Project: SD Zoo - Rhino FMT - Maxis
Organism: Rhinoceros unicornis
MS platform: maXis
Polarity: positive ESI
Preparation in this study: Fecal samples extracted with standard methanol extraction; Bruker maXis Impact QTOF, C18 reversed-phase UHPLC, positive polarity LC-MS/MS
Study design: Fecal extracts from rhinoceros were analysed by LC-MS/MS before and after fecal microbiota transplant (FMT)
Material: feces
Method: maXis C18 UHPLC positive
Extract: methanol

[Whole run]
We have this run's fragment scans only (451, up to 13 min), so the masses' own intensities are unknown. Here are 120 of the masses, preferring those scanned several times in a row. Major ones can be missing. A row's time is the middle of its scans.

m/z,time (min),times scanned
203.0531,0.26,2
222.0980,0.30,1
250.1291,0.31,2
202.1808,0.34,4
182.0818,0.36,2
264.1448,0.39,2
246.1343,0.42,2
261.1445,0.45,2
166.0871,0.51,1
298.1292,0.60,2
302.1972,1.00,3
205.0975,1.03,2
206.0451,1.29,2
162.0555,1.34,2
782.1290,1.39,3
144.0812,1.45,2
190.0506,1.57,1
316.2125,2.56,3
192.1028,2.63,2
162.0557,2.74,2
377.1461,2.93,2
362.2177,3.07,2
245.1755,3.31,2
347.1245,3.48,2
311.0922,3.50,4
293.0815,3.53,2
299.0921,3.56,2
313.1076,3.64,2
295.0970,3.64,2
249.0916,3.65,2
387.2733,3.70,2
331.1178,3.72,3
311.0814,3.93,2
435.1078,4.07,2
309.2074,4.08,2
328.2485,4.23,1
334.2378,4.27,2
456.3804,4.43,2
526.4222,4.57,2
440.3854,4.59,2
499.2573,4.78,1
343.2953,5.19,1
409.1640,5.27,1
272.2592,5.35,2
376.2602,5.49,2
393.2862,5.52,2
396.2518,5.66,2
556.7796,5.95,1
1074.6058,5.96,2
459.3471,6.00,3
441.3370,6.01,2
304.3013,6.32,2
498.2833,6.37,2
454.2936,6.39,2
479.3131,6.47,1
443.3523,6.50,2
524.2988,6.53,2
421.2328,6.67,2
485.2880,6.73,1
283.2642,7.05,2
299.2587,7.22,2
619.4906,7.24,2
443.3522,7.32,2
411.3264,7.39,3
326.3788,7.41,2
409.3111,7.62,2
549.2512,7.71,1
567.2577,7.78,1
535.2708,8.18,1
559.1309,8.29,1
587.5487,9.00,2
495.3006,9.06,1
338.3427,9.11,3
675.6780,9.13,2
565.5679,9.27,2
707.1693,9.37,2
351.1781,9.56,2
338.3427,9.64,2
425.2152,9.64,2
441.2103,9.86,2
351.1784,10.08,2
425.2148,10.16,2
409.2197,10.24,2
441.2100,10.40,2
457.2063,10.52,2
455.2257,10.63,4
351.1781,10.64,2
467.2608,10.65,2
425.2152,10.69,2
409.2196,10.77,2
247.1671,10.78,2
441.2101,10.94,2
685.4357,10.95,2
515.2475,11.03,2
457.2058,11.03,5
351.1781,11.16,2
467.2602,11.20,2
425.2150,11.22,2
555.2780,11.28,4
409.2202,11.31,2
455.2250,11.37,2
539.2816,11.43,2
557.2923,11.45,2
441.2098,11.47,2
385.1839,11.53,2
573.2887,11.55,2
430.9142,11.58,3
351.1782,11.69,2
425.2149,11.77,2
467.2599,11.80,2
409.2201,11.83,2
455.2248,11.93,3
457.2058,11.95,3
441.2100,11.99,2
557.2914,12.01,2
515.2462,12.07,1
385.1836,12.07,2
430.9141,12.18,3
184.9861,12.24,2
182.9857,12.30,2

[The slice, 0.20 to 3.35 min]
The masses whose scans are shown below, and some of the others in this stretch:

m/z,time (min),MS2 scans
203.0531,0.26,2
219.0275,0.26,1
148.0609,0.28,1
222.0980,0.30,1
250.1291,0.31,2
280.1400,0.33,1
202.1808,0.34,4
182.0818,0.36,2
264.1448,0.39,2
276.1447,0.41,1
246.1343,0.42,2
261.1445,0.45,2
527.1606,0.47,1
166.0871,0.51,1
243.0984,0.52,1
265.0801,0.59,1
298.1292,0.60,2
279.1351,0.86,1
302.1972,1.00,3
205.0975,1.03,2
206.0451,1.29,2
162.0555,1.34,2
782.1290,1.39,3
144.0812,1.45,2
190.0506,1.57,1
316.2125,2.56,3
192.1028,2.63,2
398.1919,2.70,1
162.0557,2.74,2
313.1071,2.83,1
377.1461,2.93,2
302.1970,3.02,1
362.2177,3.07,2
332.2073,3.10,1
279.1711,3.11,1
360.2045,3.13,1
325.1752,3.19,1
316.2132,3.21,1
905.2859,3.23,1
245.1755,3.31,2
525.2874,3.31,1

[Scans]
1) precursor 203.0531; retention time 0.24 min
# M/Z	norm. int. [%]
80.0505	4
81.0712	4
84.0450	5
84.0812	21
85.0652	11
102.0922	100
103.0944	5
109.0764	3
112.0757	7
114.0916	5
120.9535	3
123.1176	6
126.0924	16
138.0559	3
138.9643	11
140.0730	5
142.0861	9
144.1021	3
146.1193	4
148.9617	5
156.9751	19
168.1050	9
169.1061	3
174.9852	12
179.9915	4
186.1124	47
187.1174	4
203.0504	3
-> Reads as inorganic or metal-containing ion. A better scan would help confirm this.

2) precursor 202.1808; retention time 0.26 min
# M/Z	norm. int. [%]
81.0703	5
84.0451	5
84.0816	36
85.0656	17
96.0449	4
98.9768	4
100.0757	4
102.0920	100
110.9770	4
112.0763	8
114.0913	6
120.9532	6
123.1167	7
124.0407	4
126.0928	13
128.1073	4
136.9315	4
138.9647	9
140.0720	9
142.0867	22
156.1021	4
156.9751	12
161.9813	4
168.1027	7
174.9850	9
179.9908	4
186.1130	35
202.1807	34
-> [M+H]+ of C11H23NO2; best candidate, uncertain: 4-Hydroxy-1-(2-hydroxyethyl)-2,2,6,6-tetramethylpiperidine, CC1(C)CC(O)CC(C)(C)N1CCO.
Possible structures for C11H23NO2 [M+H]+ (probability): 4-Hydroxy-1-(2-hydroxyethyl)-2,2,6,6-tetramethylpiperidine, CC1(C)CC(O)CC(C)(C)N1CCO: 0.50; 1-(2-hydroxyethyl)-2,2,5,5-tetramethylpiperidin-4-ol, CC1(C)CN(CCO)C(C)(C)CC1O: 0.03; other: 0.47
Peaks: 81.0703 C6H9+; 84.0451 C4H6NO+; 84.0816 C5H10N+; 85.0656 C5H9O+; 100.0757 C5H10NO+; 102.0920 C5H12NO+; 114.0913 C6H12NO+; 123.1167 C9H15+; 128.1073 C7H14NO+; 202.1807 C11H24NO2+ (precursor)

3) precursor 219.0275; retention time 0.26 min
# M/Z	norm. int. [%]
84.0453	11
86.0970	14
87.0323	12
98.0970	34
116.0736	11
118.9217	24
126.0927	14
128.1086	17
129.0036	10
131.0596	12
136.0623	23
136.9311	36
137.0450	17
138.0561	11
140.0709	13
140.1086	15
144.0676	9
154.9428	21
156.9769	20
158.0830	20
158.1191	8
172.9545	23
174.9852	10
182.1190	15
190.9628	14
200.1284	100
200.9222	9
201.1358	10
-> Reads as inorganic or metal-containing ion. A better scan would help confirm this.

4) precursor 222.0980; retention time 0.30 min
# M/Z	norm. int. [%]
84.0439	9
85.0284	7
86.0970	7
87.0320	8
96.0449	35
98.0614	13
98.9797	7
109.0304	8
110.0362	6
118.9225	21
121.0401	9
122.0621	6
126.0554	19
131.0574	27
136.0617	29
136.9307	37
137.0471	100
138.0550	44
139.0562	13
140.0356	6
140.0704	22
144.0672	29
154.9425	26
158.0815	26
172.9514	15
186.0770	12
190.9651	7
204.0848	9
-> Tentative composition C8H16NO6+.
Possible structures for C8H15NO6 [M+H]+ (probability): N-acetylglucosamine, CC(=O)NC1C(O)OC(CO)C(O)C1O: 0.28; N-Acetyl-D-Mannosamine, CC(=O)NC(C=O)C(O)C(O)C(O)CO: 0.12; 5-amino-1,2,6,7-tetrahydroxyoctane-3,4-dione, CC(O)C(O)C(N)C(=O)C(=O)C(O)CO: 0.07; other: 0.53
Peaks: 84.0439 C4H6NO+; 85.0284 C4H5O2+; 86.0970 C5H12N+; 96.0449 C5H6NO+; 98.0614 C5H8NO+; 126.0554 C6H8NO2+; 136.0617 C4H10NO4+; 137.0471 C7H7NO2+•; 138.0550 C7H8NO2+; 140.0356 C6H6NO3+; 140.0704 C7H10NO2+; 144.0672 C6H10NO3+; 158.0815 C7H12NO3+; 186.0770 C8H12NO4+

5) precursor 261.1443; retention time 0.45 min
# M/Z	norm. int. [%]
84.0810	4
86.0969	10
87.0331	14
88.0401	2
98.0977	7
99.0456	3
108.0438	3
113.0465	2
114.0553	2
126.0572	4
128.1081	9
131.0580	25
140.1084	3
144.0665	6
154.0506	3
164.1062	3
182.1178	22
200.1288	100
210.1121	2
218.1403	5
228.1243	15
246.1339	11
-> Tentative composition C11H21N2O5+.
Peaks: 86.0969 C5H12N+; 98.0977 C6H12N+; 128.1081 C7H14NO+; 144.0665 C6H10NO3+; 182.1178 C10H16NO2+; 200.1288 C10H18NO3+; 218.1403 C10H20NO4+

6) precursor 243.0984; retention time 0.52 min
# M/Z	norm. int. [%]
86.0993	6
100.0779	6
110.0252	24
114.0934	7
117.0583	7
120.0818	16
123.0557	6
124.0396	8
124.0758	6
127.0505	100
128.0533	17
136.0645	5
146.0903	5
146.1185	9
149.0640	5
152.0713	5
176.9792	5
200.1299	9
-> C10H15N2O5+; most likely C10H14N2O5 as [M+H]+. No structure assigned.
Possible structures for C10H14N2O5 [M+H]+ (probability): Thymidine, Cc1cn(C2CC(O)C(CO)O2)c(=O)[nH]c1=O: 0.23; Cc1cn(CC2COC(CO)O2)c(=O)[nH]c1=O: 0.04; Cc1cn(C2OCC(CO)C2O)c(=O)[nH]c1=O: 0.04; Cc1cn(C2CC(O)C(O)CO2)c(=O)[nH]c1=O: 0.04; other: 0.65
Peaks: 110.0252 C5H4NO2+; 120.0818 C8H10N+; 123.0557 C6H7N2O+; 124.0396 C6H6NO2+; 124.0758 C7H10NO+; 127.0505 C5H7N2O2+; 152.0713 C8H10NO2+

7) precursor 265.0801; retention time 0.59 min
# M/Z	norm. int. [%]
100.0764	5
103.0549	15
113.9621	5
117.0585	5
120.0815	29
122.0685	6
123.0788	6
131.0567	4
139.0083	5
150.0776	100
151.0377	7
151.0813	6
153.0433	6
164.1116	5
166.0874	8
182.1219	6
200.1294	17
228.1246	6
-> Elutes with scan 6, and together they fit one molecule, C10H14N2O5, as [M+H]+ there and [M+Na]+ here. So this ion is probably C10H14N2NaO5+.
Peaks: 100.0764 C5H10NO+; 103.0549 C8H7+; 120.0815 C8H10N+; 123.0788 C6H12NaO+; 150.0776 C5H12NO4+; 151.0377 C6H8NaO3+; 166.0874 C9H12NO2+

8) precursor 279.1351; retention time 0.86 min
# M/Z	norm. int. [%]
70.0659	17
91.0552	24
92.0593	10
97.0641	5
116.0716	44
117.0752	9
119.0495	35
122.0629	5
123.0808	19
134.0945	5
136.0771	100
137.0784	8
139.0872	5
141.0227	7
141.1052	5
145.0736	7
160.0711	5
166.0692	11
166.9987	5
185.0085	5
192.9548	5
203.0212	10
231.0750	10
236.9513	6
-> Tentatively tyrosyl-proline, NC(Cc1ccc(O)cc1)C(=O)N1CCCC1C(=O)O or a related isomer (C14H18N2O4, [M+H]+).
Peaks: 70.0659 C4H8N+; 91.0552 C7H7+; 116.0716 C5H10NO2+; 119.0495 C8H7O+; 123.0808 C8H11O+; 136.0771 C8H10NO+; 139.0872 C7H11N2O+

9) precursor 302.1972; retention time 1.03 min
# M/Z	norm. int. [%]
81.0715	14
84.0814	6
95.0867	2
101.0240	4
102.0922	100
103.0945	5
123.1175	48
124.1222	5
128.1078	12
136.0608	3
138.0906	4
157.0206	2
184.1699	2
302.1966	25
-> [M+H]+ of C15H27NO5; best candidate, uncertain: CC1(C)CC(OC(=O)CCC(=O)O)CC(C)(C)N1CCO.
Possible structures for C15H27NO5 [M+H]+ (probability): CC1(C)CC(OC(=O)CCC(=O)O)CC(C)(C)N1CCO: 0.65; CC1(C)CC(O)CC(C)(C)N1CCOC(=O)CCC(=O)O: 0.05; CCON1C(C)(C)CC(OC(=O)CCC(=O)O)CC1(C)C: 0.04; CC(O)N1C(C)(C)CC(OC(=O)CCC(=O)O)CC1(C)C: 0.03; other: 0.23
Peaks: 81.0715 C6H9+; 84.0814 C5H10N+; 102.0922 C5H12NO+; 123.1175 C9H15+; 128.1078 C7H14NO+; 302.1966 C15H28NO5+ (precursor)

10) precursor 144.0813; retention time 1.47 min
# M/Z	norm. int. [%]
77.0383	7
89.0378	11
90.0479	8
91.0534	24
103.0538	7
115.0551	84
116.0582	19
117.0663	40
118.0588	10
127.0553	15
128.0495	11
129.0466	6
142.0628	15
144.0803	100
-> The ion is C10H10N+. A better scan would help confirm this.

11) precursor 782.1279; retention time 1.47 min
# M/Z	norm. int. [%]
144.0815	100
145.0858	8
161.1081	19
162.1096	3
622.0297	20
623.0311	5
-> Small ions: 161.1081 C10H13N2+, 144.0815 C10H10N+. No formula scored well. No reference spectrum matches.

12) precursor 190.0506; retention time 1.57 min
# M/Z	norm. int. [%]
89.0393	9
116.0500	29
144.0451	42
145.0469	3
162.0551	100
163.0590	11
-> [M+H]+ of C10H7NO3, probably Kynurenic acid, O=C(O)c1cc(=O)c2ccccc2[nH]1. Class: Quinolines and derivatives.
Possible structures for C10H7NO3 [M+H]+ (probability): Kynurenic acid, O=C(O)c1cc(=O)c2ccccc2[nH]1: 0.71; 8-hydroxy-2-quinolinecarboxylic acid, O=C(O)c1ccc2cccc(O)c2n1: 0.05; other: 0.24
Peaks: 89.0393 C7H5+; 116.0500 C8H6N+; 144.0451 C9H6NO+; 162.0551 C9H8NO2+

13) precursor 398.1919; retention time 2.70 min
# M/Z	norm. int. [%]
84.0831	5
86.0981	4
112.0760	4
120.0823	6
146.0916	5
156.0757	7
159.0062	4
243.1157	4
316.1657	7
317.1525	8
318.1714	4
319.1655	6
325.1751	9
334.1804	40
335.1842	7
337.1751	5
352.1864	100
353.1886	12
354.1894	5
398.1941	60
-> Precursor loses CH2O2 to 352.1864. Small ions: 120.0823 C8H10N+. No formula scored well. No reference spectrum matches.

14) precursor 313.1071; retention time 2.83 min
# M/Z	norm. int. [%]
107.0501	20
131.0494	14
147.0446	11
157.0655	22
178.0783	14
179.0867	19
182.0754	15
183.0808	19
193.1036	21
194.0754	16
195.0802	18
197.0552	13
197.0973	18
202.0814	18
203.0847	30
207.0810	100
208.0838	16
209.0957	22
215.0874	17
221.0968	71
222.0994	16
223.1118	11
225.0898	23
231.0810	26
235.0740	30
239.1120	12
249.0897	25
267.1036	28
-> C18H17O5+; most likely C18H16O5 as [M+H]+. No structure assigned.
Peaks: 107.0501 C7H7O+; 131.0494 C9H7O+; 147.0446 C9H7O2+; 157.0655 C11H9O+; 178.0783 C14H10+•; 179.0867 C14H11+; 183.0808 C13H11O+; 193.1036 C15H13+; 197.0973 C14H13O+; 207.0810 C15H11O+; 215.0874 C17H11+; 221.0968 C16H13O+; 223.1118 C16H15O+; 231.0810 C17H11O+; 267.1036 C17H15O3+

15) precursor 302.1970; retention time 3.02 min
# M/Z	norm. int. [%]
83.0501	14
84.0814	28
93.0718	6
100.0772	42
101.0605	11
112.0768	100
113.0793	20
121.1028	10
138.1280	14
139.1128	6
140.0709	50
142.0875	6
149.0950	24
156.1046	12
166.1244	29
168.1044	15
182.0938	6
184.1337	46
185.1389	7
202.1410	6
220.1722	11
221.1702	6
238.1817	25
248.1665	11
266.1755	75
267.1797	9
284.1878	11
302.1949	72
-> Precursor loses H2O to 284.1878, 2 H2O to 266.1755, 3 H2O to 248.1665, CH2O2 + H2O to 238.1817. Tentative formulas, best first: C15H28NO5+, score 0.89. If right, neutral C15H27NO5, [M+H]+. Under C15H28NO5+: peaks explained: 284.1878 C15H26NO4+, 266.1755 C15H24NO3+, 248.1665 C15H22NO2+, 238.1817 C14H24NO2+, 220.1722 C14H22NO+, 184.1337 C10H18NO2+, 166.1244 C10H16NO+, 142.0875 C7H12NO2+, 140.0709 C7H10NO2+, 139.1128 C9H15O+, 138.1280 C9H16N+, 121.1028 C9H13+, 112.0768 C6H10NO+, 101.0605 C5H9O2+, 100.0772 C5H10NO+, 84.0814 C5H10N+, 83.0501 C5H7O+. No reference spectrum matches.

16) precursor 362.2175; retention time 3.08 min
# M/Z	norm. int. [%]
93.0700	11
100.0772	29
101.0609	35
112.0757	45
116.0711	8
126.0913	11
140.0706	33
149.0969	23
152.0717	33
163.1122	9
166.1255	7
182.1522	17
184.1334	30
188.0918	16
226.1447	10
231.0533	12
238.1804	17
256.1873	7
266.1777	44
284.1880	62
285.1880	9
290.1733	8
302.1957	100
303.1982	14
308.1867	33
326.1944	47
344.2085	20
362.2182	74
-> C17H32NO7+; most likely C17H31NO7 as [M+H]+. No structure assigned.
Peaks: 93.0700 C7H9+; 100.0772 C5H10NO+; 101.0609 C5H9O2+; 112.0757 C6H10NO+; 116.0711 C5H10NO2+; 126.0913 C7H12NO+; 140.0706 C7H10NO2+; 149.0969 C10H13O+; 152.0717 C8H10NO2+; 163.1122 C11H15O+; 184.1334 C10H18NO2+; 188.0918 C8H14NO4+; 226.1447 C12H20NO3+; 238.1804 C14H24NO2+; 266.1777 C15H24NO3+; 284.1880 C15H26NO4+; 308.1867 C17H26NO4+; 344.2085 C17H30NO6+; 362.2182 C17H32NO7+ (precursor)

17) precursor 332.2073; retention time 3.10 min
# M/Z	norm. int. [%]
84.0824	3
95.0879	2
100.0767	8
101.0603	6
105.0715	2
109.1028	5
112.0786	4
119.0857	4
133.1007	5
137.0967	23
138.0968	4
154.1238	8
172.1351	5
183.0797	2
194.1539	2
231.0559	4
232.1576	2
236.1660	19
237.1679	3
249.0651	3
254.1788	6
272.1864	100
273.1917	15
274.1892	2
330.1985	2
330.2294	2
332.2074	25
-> C16H30NO6+; most likely C16H29NO6 as [M+H]+. No structure assigned.
Peaks: 100.0767 C5H10NO+; 101.0603 C5H9O2+; 109.1028 C8H13+; 137.0967 C9H13O+; 154.1238 C9H16NO+; 172.1351 C9H18NO2+; 236.1660 C14H22NO2+; 272.1864 C14H26NO4+; 332.2074 C16H30NO6+ (precursor)

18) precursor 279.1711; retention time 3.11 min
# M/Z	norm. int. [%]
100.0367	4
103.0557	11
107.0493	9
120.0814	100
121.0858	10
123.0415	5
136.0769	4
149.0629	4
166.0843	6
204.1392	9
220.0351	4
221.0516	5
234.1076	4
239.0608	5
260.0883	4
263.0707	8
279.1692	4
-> C15H23N2O3+; most likely C15H22N2O3 as [M+H]+. No structure assigned.
Possible structures for C15H22N2O3 [M+H]+ (probability): H-Phe-Leu-OH, CC(C)CC(NC(=O)C(N)Cc1ccccc1)C(=O)O: 0.13; H-Ile-Phe, CCC(C)C(N)C(=O)NC(Cc1ccccc1)C(=O)O: 0.04; Phenylalanylisoleucine, CCC(C)C(NC(=O)C(N)Cc1ccccc1)C(=O)O: 0.04; other: 0.79
Peaks: 103.0557 C8H7+; 107.0493 C7H7O+; 120.0814 C8H10N+; 136.0769 C8H10NO+; 204.1392 C13H18NO+; 279.1692 C15H23N2O3+ (precursor)

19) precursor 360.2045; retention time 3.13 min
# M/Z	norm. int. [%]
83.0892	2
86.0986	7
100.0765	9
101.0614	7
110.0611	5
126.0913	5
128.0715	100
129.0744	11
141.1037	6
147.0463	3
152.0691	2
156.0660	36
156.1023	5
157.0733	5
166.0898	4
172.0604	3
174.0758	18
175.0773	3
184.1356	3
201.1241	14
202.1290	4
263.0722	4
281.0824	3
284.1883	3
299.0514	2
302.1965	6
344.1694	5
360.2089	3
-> C17H30NO7+; most likely C17H29NO7 as [M+H]+. No structure assigned.
Peaks: 100.0765 C5H10NO+; 101.0614 C5H9O2+; 110.0611 C6H8NO+; 126.0913 C7H12NO+; 128.0715 C6H10NO2+; 156.0660 C7H10NO3+; 156.1023 C8H14NO2+; 302.1965 C15H28NO5+

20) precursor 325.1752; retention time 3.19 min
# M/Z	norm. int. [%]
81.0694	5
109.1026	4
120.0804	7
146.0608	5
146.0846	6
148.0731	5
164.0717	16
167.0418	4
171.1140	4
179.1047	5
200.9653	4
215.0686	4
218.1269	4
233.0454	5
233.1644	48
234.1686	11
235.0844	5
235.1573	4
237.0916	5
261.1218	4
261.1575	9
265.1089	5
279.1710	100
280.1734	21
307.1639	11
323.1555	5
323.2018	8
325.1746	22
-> C16H25N2O5+; most likely C16H24N2O5 as [M+H]+. No structure assigned. A better scan would help confirm this.
Peaks: 81.0694 C6H9+; 120.0804 C8H10N+; 146.0608 C9H8NO+; 164.0717 C9H10NO2+; 179.1047 C6H15N2O4+; 265.1089 C14H17O5+; 279.1710 C15H23N2O3+; 325.1746 C16H25N2O5+ (precursor)

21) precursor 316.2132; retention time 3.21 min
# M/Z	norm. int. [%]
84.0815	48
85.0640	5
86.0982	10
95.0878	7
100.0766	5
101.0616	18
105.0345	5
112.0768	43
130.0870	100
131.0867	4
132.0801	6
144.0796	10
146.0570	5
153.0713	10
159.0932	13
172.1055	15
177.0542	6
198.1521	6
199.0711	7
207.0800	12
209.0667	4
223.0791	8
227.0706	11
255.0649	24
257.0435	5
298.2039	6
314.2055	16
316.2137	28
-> Tentative composition C16H30NO5+.
Peaks: 84.0815 C5H10N+; 100.0766 C5H10NO+; 105.0345 C7H5O+; 112.0768 C6H10NO+; 130.0870 C6H12NO2+; 131.0867 C10H11+; 153.0713 C12H9+; 298.2039 C16H28NO4+; 316.2137 C16H30NO5+ (precursor)

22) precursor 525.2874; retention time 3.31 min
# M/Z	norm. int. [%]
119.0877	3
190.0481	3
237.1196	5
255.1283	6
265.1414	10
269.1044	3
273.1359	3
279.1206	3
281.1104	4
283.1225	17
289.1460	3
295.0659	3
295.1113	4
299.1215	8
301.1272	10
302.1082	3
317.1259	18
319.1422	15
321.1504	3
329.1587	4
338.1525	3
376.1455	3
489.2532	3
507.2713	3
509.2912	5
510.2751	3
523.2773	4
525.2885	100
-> Tentative composition C22H46NaO12+. This ion alone may not settle the call.

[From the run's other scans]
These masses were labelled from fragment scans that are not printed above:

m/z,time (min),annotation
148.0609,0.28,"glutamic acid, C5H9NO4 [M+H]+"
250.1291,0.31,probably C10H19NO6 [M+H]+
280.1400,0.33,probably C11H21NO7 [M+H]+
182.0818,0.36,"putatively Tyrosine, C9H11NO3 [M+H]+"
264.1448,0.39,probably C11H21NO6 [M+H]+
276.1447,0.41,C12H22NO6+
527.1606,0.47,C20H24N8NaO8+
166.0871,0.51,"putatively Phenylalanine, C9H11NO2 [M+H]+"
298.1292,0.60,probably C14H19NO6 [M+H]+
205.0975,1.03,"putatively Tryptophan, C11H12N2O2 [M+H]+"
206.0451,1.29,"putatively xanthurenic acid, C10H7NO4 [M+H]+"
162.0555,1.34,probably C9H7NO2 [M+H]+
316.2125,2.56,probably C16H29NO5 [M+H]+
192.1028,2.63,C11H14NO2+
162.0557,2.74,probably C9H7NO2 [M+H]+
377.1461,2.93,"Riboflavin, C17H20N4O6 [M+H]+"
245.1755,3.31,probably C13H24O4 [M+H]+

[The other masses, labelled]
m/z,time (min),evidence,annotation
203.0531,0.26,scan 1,probably an inorganic or metal-containing ion
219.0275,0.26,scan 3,probably an inorganic or metal-containing ion
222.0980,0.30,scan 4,tentatively C8H16NO6+
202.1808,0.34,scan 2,"tentatively 4-Hydroxy-1-(2-hydroxyethyl)-2,2,6,6-tetramethylpiperidine, C11H23NO2 [M+H]+, usually a lab contaminant"
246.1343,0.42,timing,probably [M+H-H2O]+ of the molecule that gives 264.1448 (C11H21NO6)
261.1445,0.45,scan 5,tentatively C11H21N2O5+
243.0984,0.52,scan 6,probably C10H14N2O5 [M+H]+
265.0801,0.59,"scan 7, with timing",probably [M+Na]+ of the molecule that gives 243.0984 (C10H14N2O5)
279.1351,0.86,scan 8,"tentatively tyrosyl-proline or an isomer, C14H18N2O4 [M+H]+"
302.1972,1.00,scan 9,"tentatively CC1(C)CC(OC(=O)CCC(=O)O)CC(C)(C)N1CCO, C15H27NO5 [M+H]+, usually a lab contaminant"
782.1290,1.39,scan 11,not assigned
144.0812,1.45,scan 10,probably C10H10N+
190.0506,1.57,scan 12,"likely Kynurenic acid, C10H7NO3 [M+H]+"
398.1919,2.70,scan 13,not assigned
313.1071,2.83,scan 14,probably C18H16O5 [M+H]+
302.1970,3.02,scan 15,not assigned
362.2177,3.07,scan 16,probably C17H31NO7 [M+H]+
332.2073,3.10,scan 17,probably C16H29NO6 [M+H]+
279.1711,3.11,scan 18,probably C15H22N2O3 [M+H]+
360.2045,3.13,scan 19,probably C17H29NO7 [M+H]+
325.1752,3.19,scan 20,probably C16H24N2O5 [M+H]+
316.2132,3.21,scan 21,tentatively C16H30NO5+
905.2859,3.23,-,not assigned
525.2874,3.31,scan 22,tentatively C22H46NaO12+

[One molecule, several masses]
- At 0.39 min, 2 masses probably come from one molecule, C11H21NO6: 264.1448 [M+H]+ and 246.1343 [M+H-H2O]+.
- At 0.52 min, 2 masses probably come from one molecule, C10H14N2O5: 243.0984 [M+H]+ and 265.0801 [M+Na]+.